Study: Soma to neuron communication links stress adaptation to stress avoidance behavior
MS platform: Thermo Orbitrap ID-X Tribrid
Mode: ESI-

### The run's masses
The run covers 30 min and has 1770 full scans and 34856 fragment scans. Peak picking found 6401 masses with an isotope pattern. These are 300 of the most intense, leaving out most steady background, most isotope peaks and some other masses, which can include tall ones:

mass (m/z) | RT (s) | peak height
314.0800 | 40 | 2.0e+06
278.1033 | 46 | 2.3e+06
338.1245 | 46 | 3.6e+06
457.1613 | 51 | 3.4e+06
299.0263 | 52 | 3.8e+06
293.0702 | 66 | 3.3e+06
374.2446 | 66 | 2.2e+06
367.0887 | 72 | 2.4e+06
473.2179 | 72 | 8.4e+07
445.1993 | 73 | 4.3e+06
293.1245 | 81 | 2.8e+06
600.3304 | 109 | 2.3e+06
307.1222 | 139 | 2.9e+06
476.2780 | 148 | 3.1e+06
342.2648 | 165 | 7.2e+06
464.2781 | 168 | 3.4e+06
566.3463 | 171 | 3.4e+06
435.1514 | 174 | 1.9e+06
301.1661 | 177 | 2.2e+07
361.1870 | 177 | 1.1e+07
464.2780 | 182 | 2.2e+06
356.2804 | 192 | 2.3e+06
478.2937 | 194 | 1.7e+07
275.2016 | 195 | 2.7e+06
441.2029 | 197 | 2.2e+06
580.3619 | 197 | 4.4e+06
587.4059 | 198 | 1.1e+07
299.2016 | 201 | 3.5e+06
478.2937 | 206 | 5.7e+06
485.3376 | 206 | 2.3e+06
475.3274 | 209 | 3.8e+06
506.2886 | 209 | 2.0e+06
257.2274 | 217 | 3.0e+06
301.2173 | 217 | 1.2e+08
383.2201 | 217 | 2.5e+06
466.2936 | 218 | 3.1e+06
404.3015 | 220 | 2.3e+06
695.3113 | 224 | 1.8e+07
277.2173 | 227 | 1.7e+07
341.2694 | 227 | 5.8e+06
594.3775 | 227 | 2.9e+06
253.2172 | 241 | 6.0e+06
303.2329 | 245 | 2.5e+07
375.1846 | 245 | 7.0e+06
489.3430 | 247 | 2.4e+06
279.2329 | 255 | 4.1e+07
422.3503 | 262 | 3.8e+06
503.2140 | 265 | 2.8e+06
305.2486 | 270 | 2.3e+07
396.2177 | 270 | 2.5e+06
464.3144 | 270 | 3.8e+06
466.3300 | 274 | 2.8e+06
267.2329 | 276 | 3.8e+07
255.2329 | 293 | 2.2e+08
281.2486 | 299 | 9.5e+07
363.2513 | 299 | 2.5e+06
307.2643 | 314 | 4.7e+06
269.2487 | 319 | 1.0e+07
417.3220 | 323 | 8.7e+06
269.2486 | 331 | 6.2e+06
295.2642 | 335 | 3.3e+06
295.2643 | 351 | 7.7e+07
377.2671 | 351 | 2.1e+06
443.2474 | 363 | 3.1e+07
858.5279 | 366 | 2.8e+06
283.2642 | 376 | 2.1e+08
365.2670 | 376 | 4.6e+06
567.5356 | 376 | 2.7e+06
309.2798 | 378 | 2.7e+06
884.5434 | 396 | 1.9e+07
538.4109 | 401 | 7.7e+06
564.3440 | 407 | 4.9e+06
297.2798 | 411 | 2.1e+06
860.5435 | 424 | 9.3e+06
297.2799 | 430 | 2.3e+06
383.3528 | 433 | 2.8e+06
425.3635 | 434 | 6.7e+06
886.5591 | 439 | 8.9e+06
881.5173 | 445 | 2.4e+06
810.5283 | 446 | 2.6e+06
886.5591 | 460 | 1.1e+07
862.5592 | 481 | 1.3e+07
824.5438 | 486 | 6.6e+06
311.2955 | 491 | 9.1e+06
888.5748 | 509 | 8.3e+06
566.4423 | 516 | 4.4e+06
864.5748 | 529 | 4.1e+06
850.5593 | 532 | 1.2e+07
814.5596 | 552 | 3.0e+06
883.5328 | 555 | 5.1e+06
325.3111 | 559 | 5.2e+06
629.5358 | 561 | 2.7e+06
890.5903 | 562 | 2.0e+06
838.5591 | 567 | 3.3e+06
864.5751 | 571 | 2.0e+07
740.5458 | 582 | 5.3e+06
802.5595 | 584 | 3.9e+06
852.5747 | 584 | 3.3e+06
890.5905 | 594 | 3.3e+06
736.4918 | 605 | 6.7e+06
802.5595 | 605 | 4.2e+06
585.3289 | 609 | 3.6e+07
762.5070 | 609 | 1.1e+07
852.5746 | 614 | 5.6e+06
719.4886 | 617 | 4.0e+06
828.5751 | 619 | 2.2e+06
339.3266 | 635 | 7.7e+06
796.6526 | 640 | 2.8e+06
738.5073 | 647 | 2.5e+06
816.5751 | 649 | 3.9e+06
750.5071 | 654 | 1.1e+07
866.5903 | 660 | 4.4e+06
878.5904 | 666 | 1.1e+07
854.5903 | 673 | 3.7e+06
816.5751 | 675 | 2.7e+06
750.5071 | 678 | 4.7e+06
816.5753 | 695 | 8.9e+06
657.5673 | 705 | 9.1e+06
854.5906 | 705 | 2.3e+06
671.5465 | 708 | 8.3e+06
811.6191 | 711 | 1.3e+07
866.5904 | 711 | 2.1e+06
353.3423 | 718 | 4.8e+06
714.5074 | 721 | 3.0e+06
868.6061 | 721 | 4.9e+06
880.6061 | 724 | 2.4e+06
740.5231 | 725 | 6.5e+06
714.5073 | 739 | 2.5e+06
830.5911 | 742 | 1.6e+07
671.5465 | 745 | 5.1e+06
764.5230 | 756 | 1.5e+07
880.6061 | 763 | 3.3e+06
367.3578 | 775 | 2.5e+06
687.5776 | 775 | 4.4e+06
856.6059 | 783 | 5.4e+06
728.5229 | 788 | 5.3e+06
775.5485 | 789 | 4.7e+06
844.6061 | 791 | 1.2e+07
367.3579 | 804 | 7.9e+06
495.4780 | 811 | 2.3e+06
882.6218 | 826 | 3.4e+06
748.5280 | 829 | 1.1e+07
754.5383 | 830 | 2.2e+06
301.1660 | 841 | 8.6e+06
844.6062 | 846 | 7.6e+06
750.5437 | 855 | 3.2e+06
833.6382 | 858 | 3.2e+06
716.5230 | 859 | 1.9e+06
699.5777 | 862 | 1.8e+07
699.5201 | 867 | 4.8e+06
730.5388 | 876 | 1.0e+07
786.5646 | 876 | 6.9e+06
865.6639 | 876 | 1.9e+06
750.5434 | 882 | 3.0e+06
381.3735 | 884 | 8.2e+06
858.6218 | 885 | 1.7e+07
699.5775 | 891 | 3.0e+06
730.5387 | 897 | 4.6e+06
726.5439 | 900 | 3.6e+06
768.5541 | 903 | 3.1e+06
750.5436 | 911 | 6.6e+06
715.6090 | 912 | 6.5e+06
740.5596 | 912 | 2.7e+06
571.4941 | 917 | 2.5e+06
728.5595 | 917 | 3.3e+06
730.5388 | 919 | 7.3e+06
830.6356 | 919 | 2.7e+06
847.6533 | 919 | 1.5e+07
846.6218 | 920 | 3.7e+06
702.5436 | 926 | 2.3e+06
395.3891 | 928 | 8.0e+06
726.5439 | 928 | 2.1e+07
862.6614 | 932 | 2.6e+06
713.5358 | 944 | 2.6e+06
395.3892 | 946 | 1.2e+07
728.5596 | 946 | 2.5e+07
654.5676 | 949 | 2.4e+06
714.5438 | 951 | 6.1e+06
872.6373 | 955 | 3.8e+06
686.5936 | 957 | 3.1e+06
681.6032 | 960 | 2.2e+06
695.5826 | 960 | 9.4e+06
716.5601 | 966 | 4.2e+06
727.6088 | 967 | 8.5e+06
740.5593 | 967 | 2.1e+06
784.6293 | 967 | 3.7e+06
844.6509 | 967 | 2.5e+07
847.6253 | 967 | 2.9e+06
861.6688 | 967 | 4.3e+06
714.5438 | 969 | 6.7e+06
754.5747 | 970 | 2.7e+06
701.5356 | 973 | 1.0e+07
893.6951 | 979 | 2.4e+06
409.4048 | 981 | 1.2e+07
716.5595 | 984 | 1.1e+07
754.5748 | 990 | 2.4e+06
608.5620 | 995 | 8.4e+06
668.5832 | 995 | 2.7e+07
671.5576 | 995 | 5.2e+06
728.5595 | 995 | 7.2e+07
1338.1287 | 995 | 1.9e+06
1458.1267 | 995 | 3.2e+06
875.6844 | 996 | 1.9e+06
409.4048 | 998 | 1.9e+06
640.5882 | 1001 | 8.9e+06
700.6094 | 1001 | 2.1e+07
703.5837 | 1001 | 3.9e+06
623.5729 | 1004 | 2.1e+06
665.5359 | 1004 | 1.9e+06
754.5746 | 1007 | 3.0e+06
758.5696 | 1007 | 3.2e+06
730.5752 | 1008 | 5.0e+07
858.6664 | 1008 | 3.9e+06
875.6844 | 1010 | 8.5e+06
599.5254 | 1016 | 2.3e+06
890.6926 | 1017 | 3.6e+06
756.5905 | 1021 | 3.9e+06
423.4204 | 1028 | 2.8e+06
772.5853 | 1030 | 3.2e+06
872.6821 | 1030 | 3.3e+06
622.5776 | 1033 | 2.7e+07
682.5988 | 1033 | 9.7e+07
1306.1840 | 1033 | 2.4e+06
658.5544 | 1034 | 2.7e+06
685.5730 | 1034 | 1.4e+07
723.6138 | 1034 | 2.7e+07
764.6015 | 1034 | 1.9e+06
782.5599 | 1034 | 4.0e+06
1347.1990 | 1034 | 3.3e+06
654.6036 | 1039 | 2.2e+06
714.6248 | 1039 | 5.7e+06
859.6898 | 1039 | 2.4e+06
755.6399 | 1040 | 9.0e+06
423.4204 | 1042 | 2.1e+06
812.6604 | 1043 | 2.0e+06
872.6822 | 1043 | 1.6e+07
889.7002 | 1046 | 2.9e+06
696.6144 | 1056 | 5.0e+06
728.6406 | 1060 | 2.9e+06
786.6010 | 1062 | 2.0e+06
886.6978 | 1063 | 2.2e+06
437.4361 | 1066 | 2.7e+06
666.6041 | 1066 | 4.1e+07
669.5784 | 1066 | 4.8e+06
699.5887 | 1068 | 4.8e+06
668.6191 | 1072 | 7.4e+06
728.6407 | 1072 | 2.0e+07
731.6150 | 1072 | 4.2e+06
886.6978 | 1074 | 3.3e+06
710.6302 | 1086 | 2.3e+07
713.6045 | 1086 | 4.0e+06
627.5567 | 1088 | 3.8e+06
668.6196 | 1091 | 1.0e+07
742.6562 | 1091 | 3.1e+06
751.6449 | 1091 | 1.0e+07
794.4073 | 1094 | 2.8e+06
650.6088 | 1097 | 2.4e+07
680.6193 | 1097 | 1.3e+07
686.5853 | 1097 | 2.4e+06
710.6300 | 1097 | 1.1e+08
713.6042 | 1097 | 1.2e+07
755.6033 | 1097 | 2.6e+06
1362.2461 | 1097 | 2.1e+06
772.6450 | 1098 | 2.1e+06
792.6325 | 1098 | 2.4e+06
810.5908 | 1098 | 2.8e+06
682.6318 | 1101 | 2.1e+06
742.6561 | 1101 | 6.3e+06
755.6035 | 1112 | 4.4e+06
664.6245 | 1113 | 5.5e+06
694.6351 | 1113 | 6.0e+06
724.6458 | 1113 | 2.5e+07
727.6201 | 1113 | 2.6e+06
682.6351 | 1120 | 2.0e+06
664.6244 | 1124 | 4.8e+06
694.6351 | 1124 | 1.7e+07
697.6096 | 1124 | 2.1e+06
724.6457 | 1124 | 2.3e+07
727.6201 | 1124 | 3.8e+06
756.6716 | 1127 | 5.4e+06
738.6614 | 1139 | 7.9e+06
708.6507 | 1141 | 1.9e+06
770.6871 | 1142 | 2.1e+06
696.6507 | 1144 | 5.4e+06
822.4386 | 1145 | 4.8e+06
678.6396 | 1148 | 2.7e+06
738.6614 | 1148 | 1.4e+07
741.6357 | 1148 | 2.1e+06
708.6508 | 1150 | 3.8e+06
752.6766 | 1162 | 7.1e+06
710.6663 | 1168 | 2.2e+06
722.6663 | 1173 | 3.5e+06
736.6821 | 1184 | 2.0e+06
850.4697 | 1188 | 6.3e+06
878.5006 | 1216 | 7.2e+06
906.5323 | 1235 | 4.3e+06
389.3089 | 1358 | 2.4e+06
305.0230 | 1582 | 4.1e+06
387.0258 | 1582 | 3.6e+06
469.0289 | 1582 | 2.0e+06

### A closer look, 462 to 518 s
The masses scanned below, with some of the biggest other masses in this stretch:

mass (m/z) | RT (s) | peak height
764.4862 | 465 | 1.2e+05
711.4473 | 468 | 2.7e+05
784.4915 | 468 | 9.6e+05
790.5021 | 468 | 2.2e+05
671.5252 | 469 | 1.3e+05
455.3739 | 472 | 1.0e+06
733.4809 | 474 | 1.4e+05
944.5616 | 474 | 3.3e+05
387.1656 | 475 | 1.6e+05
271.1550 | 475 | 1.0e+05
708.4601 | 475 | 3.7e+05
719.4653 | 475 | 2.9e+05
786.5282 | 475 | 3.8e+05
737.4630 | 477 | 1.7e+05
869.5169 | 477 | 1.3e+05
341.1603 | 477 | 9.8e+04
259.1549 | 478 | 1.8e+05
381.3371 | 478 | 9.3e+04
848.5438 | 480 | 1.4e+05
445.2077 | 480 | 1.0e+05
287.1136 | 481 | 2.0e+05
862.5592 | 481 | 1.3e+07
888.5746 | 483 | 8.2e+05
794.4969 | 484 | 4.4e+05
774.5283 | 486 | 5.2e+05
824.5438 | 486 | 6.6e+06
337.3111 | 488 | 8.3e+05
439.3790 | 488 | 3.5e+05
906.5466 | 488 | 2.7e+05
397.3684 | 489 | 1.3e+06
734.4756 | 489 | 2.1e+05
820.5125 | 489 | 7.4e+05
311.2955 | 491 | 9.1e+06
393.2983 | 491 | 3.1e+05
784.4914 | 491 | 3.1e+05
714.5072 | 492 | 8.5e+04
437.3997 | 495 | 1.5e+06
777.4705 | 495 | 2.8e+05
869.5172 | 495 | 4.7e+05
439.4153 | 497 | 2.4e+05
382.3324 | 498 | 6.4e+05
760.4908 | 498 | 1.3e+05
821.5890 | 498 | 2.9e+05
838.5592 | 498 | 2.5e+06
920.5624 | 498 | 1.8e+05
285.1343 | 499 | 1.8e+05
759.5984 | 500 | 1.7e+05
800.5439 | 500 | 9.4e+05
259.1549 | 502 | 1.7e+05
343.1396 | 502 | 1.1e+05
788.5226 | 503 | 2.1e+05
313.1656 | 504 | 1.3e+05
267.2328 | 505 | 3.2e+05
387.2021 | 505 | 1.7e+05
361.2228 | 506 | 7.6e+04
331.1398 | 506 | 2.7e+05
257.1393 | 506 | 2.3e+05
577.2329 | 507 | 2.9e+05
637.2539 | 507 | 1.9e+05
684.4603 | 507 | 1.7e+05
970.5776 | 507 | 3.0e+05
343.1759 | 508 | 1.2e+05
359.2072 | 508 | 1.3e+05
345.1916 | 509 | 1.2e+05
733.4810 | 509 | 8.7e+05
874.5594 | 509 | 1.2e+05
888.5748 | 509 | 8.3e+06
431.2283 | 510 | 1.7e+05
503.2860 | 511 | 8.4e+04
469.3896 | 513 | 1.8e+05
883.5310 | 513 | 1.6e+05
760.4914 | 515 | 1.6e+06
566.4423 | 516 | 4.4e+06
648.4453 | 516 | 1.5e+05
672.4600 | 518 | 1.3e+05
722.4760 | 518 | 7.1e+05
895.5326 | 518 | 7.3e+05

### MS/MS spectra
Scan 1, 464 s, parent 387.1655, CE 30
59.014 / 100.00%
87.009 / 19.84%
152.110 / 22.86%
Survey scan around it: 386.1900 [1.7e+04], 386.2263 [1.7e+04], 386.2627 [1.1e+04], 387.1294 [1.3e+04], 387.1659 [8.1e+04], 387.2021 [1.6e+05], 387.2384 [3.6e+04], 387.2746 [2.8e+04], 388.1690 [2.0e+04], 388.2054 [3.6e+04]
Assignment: Tentative composition C18H27O9-. Estimated probability 0.87. The spectrum may be mixed.

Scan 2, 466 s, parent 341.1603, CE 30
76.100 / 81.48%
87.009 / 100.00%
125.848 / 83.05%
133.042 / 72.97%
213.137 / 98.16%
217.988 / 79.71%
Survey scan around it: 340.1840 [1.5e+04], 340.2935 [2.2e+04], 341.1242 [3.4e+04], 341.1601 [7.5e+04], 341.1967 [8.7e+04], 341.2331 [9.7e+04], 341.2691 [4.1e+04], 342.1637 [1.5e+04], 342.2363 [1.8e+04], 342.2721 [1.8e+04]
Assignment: Composition C17H25O7-; not identified further. A better scan would help confirm this. Some main peaks are unassigned, so the spectrum may be mixed. The spectrum may be mixed.

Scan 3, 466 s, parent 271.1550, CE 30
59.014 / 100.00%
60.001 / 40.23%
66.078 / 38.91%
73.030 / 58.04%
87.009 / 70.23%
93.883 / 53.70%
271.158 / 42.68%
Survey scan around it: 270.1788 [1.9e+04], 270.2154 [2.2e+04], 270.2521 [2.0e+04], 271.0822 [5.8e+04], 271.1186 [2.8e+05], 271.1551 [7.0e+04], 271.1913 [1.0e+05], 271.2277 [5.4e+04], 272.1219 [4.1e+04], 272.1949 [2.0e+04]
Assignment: Tentative composition C14H23O5-. Estimated probability 0.71. The spectrum may be mixed.

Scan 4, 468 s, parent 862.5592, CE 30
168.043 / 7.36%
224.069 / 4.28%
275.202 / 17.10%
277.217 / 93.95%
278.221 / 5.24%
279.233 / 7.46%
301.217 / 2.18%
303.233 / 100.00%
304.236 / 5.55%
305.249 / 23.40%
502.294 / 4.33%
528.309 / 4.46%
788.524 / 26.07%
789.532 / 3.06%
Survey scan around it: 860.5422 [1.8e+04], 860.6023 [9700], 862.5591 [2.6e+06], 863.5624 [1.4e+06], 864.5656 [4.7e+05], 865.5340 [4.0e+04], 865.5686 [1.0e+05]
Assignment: PC 18:3_20:4, C46H78NO8P, [M+CH3COO]-; phosphatidylcholine by its class-specific fragments.

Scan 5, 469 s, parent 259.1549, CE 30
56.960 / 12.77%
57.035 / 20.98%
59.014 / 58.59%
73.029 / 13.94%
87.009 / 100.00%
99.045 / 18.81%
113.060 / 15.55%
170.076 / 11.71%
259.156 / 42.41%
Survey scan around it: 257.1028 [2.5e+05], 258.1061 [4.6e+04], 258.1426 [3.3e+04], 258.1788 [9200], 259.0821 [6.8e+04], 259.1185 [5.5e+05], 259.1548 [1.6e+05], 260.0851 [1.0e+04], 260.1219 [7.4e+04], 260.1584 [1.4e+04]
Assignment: Fragments: 87.009 C3H3O3-, 59.014 C2H3O2-, 57.035 C3H5O-. Composition C13H23O5-; not identified further. Estimated probability 1.00.

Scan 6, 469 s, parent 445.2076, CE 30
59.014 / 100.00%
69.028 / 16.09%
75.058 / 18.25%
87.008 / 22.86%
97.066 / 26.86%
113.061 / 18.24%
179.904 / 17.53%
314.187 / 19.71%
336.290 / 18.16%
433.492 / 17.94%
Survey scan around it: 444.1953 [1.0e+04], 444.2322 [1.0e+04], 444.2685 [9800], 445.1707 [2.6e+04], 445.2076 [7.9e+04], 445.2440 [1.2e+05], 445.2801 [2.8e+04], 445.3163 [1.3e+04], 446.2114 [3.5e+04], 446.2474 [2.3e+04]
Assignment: Tentative composition C21H33O10-. A better scan would help confirm this. Estimated probability 0.74. The spectrum may be mixed.

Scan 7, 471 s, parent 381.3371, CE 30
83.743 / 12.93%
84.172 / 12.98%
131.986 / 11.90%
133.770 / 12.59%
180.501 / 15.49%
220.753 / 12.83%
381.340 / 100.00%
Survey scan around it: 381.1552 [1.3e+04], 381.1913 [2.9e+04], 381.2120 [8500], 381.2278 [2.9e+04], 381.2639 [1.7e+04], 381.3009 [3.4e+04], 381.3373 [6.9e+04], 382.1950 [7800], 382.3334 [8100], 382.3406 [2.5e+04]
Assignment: Tentative composition C24H45O3-. A better scan would help confirm this. The spectrum may be mixed.

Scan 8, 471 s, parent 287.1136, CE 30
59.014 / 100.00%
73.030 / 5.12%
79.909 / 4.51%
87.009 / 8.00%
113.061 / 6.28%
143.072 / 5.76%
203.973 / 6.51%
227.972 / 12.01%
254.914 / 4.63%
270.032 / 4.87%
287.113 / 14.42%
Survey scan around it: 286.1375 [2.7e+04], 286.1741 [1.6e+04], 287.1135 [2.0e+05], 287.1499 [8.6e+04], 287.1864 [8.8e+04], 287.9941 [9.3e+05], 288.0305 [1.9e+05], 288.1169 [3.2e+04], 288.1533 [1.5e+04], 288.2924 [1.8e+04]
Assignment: Tentative composition C13H19O7-. Estimated probability 0.56.

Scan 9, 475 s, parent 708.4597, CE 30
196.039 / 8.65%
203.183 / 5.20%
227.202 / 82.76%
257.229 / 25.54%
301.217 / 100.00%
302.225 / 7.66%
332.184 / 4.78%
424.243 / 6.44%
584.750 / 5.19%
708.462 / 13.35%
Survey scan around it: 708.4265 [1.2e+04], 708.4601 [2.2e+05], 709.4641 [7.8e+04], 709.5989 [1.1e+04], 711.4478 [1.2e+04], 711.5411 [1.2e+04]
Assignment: Lipid: PE 14:0_20:5 (C39H68NO8P, [M-H]-). Chain lengths come from the fragments; sn-positions and double-bond positions are open.

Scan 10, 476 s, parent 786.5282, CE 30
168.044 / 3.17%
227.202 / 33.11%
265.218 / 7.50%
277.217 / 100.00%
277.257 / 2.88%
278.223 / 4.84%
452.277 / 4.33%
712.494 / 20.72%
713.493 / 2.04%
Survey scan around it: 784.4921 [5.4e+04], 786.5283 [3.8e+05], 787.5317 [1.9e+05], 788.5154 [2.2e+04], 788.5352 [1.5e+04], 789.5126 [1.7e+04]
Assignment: The fragments point to phosphatidylcholine: PC 14:0_18:3, C40H74NO8P, [M+CH3COO]-.

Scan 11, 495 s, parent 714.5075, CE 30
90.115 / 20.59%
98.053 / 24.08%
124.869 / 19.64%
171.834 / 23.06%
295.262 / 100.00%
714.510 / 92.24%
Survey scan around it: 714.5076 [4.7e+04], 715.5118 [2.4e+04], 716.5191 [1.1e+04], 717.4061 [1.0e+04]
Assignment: Tentative composition C39H73NO8P-.

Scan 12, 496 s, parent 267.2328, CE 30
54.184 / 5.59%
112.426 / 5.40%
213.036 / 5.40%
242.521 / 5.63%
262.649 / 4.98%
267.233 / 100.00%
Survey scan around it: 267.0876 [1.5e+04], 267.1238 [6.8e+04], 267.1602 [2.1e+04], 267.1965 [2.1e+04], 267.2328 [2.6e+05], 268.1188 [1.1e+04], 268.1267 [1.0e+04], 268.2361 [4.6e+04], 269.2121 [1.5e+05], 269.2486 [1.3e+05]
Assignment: Tentative composition C17H31O2-. This ion alone may not settle the call.

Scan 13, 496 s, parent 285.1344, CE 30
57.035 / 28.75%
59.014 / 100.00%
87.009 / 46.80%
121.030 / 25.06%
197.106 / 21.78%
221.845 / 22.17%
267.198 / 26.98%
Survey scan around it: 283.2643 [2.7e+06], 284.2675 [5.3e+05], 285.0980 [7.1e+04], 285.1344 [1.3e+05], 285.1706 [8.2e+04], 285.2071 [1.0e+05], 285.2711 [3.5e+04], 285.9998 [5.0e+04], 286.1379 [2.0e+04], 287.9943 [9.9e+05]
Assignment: Tentative composition C14H21O6-. Estimated probability 0.57. The spectrum may be mixed.

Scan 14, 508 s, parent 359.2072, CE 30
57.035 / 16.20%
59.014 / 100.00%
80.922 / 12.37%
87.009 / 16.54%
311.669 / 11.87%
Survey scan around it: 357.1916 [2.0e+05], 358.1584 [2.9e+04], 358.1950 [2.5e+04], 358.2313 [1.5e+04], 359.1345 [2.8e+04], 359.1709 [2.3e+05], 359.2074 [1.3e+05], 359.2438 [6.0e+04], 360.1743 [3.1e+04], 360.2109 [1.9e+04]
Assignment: Composition C18H31O7-; not identified further. Estimated probability 0.95.

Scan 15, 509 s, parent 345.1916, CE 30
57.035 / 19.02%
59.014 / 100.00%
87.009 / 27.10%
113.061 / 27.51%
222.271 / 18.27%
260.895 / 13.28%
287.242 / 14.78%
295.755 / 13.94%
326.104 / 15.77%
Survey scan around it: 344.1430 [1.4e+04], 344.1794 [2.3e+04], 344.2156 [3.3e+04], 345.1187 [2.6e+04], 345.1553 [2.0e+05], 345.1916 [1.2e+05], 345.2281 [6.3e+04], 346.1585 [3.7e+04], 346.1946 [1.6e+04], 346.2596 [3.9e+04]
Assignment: Composition C17H29O7-; not identified further. Estimated probability 0.98.

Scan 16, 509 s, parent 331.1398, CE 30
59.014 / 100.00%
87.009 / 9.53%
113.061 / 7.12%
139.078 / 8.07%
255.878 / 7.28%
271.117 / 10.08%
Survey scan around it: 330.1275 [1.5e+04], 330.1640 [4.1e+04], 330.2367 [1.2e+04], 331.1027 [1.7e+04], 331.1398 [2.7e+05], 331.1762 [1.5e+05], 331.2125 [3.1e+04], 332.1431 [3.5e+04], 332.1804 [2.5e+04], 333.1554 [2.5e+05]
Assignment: Peaks explained: 113.061 C6H9O2-, 87.009 C3H3O3-, 59.014 C2H3O2-. Composition C15H23O8-; not identified further. Estimated probability 0.99.

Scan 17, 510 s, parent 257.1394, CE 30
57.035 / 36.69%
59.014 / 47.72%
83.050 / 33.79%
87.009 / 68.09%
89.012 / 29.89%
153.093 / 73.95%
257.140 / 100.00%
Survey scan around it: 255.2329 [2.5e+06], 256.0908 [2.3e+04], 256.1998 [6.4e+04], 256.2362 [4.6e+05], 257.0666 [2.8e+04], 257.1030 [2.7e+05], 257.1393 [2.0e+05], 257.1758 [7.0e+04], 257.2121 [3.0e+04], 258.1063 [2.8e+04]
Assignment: Assigned ions: 153.093 C9H13O2-, 87.009 C3H3O3-, 83.050 C5H7O-, 59.014 C2H3O2-, 57.035 C3H5O-. Composition C13H21O5-; not identified further. Estimated probability 0.99.

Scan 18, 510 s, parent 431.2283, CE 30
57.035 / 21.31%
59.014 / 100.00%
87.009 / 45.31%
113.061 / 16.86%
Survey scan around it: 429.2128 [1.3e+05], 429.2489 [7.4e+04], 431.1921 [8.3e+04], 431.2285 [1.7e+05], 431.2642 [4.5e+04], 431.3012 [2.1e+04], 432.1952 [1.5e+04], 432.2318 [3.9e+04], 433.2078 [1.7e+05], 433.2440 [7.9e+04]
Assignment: Composition C21H35O9-; not identified further. Estimated probability 1.00.

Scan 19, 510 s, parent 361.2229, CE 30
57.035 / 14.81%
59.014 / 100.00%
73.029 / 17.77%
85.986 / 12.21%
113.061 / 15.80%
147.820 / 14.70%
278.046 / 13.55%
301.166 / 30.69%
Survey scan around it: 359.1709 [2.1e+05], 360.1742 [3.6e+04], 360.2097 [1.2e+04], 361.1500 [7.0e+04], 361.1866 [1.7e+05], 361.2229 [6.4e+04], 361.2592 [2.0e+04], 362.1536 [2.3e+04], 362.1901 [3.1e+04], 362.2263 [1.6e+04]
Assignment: Composition C18H33O7-; not identified further. Estimated probability 0.99.

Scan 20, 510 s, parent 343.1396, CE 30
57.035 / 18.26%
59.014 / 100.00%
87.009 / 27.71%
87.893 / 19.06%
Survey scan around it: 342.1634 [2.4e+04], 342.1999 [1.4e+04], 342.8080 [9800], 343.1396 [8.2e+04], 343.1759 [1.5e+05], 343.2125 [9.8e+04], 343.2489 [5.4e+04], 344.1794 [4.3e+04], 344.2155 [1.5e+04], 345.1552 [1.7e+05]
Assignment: Fragment formulas: 87.009 C3H3O3-, 59.014 C2H3O2-, 57.035 C3H5O-. Composition C16H23O8-; not identified further. Estimated probability 0.96.

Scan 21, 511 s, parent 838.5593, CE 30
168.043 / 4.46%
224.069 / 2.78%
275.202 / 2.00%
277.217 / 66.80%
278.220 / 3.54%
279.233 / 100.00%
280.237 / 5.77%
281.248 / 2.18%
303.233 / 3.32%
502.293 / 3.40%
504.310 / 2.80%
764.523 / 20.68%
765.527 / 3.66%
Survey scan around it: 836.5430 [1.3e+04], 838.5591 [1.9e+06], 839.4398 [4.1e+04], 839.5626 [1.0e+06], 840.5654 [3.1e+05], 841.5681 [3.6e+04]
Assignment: [M+CH3COO]- of PC 18:2_18:3, C44H78NO8P (rule-based lipid annotation). Chain lengths come from the fragments; sn-positions and double-bond positions are open.

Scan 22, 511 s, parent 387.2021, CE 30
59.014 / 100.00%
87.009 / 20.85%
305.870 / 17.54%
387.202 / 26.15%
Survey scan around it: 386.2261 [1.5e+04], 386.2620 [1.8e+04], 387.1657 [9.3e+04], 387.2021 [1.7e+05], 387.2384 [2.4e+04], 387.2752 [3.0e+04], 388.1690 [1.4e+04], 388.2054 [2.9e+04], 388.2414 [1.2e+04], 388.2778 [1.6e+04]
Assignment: Composition C19H31O8-; not identified further. Estimated probability 0.93.

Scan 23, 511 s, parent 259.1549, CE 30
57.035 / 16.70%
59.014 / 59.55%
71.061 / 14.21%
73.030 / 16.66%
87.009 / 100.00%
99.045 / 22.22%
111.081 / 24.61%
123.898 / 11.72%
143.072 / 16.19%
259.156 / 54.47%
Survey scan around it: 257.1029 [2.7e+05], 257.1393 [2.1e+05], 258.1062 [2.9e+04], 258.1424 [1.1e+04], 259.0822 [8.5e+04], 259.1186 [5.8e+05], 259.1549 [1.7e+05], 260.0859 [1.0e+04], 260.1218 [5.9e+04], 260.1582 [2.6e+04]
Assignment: Assigned ions: 111.081 C7H11O-, 99.045 C5H7O2-, 87.009 C3H3O3-, 59.014 C2H3O2-. Composition C13H23O5-; not identified further. Estimated probability 1.00.

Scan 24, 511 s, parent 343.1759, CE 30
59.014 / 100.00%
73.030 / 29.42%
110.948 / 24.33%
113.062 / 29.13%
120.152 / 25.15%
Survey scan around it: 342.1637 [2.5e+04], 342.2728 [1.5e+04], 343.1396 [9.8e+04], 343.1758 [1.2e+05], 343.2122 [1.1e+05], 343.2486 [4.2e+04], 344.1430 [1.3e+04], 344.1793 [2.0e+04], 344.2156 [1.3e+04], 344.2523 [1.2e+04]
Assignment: Assigned product ions: 113.062 C6H9O2-, 73.030 C3H5O2-, 59.014 C2H3O2-. Composition C17H27O7-; not identified further. Estimated probability 0.99.

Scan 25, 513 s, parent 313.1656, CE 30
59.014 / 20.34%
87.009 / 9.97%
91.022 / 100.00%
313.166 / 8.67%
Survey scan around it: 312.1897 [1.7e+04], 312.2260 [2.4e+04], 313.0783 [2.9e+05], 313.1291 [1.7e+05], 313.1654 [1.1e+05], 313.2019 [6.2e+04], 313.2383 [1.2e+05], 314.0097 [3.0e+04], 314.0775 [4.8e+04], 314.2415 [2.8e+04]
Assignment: Tentative composition C16H25O6-. A better scan would help confirm this. Some main peaks are unassigned, so the spectrum may be mixed. The spectrum may be mixed.

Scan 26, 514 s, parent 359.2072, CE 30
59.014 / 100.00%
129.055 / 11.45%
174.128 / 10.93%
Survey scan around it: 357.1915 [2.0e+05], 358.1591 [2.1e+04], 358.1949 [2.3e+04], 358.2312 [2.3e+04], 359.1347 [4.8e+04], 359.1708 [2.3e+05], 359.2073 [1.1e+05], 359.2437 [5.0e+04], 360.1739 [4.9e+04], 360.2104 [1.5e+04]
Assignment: Tentative composition C18H31O7-. Estimated probability 0.90. The spectrum may be mixed.

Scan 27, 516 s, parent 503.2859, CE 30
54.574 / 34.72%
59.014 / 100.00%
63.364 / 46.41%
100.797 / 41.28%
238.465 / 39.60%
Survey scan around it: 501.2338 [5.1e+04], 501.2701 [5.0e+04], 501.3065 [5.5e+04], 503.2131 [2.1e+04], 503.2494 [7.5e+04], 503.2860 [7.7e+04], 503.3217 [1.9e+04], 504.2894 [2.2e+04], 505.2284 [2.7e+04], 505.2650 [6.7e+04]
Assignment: Tentative composition C25H43O10-. This ion alone may not settle the call. Some main peaks are unassigned, so the spectrum may be mixed. The spectrum may be mixed.

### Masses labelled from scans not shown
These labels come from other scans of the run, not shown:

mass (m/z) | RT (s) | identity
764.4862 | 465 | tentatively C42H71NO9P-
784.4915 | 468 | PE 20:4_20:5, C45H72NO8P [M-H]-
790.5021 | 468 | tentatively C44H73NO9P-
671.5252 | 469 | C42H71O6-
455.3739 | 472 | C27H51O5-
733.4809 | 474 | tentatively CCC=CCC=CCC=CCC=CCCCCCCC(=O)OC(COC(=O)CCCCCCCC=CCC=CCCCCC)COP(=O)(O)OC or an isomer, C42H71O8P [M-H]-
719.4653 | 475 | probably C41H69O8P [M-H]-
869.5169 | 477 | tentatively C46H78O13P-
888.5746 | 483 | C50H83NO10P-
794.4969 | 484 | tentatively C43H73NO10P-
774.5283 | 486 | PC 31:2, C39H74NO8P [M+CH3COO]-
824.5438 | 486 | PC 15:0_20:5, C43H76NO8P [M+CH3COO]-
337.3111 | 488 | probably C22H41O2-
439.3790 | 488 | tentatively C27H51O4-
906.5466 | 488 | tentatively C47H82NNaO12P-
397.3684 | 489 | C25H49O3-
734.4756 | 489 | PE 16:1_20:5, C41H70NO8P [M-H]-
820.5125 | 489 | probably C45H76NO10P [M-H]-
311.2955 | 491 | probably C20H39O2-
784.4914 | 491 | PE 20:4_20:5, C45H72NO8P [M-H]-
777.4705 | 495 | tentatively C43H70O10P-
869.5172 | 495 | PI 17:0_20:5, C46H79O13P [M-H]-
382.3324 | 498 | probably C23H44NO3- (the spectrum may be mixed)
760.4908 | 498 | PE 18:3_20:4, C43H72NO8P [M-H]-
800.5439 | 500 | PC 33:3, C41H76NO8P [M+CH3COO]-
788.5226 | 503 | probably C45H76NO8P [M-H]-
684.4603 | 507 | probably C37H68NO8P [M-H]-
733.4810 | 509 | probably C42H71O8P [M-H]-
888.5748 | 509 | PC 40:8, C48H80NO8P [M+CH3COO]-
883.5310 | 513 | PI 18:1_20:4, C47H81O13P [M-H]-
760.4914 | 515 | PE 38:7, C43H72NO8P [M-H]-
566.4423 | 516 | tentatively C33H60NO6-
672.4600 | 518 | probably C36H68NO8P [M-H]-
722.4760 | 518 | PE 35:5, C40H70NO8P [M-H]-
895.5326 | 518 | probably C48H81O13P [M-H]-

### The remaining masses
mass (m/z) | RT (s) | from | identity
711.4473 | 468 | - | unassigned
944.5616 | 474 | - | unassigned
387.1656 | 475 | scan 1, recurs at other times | tentatively C18H27O9- (the spectrum may be mixed) (perhaps background, or a peak's tail)
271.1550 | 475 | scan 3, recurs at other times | tentatively C14H23O5- (the spectrum may be mixed) (perhaps background, or a peak's tail)
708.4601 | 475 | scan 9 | PE 14:0_20:5, C39H68NO8P [M-H]-
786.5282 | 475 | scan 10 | PC 14:0_18:3, C40H74NO8P [M+CH3COO]-
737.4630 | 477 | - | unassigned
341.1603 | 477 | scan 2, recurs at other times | probably C17H25O7- (the spectrum may be mixed) (perhaps background, or a peak's tail)
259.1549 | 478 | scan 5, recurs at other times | C13H23O5- (perhaps background, or a peak's tail)
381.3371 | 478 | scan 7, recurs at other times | tentatively C24H45O3- (the spectrum may be mixed) (perhaps background, or a peak's tail)
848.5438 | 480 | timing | probably [M+HCOO]- of the molecule that gives 862.5592 (PC 18:3_20:4)
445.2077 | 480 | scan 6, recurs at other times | tentatively C21H33O10- (the spectrum may be mixed) (perhaps background, or a peak's tail)
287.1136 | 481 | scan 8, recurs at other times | tentatively C13H19O7- (perhaps background, or a peak's tail)
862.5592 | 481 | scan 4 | PC 18:3_20:4, C46H78NO8P [M+CH3COO]-
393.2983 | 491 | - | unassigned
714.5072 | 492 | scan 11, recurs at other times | tentatively C39H73NO8P- (perhaps background, or a peak's tail)
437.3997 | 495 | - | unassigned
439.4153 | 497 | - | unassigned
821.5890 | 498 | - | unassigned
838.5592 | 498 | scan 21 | PC 18:2_18:3, C44H78NO8P [M+CH3COO]-
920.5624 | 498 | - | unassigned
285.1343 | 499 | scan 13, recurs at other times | tentatively C14H21O6- (the spectrum may be mixed) (perhaps background, or a peak's tail)
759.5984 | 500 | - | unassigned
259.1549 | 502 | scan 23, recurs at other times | C13H23O5- (perhaps background, or a peak's tail)
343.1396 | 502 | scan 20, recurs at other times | C16H23O8- (perhaps background, or a peak's tail)
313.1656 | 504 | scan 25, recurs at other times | tentatively C16H25O6- (the spectrum may be mixed) (perhaps background, or a peak's tail)
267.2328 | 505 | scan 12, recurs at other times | tentatively C17H31O2- (perhaps background, or a peak's tail)
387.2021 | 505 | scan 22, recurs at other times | C19H31O8- (perhaps background, or a peak's tail)
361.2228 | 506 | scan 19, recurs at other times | C18H33O7- (perhaps background, or a peak's tail)
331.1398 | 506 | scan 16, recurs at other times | C15H23O8- (perhaps background, or a peak's tail)
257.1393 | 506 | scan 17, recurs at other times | C13H21O5- (perhaps background, or a peak's tail)
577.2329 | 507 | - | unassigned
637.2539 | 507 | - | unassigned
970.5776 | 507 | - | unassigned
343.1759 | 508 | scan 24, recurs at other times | C17H27O7- (perhaps background, or a peak's tail)
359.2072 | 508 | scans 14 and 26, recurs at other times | C18H31O7- (perhaps background, or a peak's tail)
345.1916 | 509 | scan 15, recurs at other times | C17H29O7- (perhaps background, or a peak's tail)
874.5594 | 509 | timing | probably [M+HCOO]- of the molecule that gives 888.5748 (PC 40:8)
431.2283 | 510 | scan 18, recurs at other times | C21H35O9- (perhaps background, or a peak's tail)
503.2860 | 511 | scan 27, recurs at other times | tentatively C25H43O10- (the spectrum may be mixed) (perhaps background, or a peak's tail)
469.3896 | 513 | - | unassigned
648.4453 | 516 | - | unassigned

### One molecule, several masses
- At 481 s, 2 masses probably come from one molecule, PC 18:3_20:4 (C46H78NO8P): 862.5592 [M+CH3COO]- and 848.5438 [M+HCOO]-.
- At 509 s, 2 masses probably come from one molecule, PC 40:8 (C48H80NO8P): 888.5748 [M+CH3COO]- and 874.5594 [M+HCOO]-.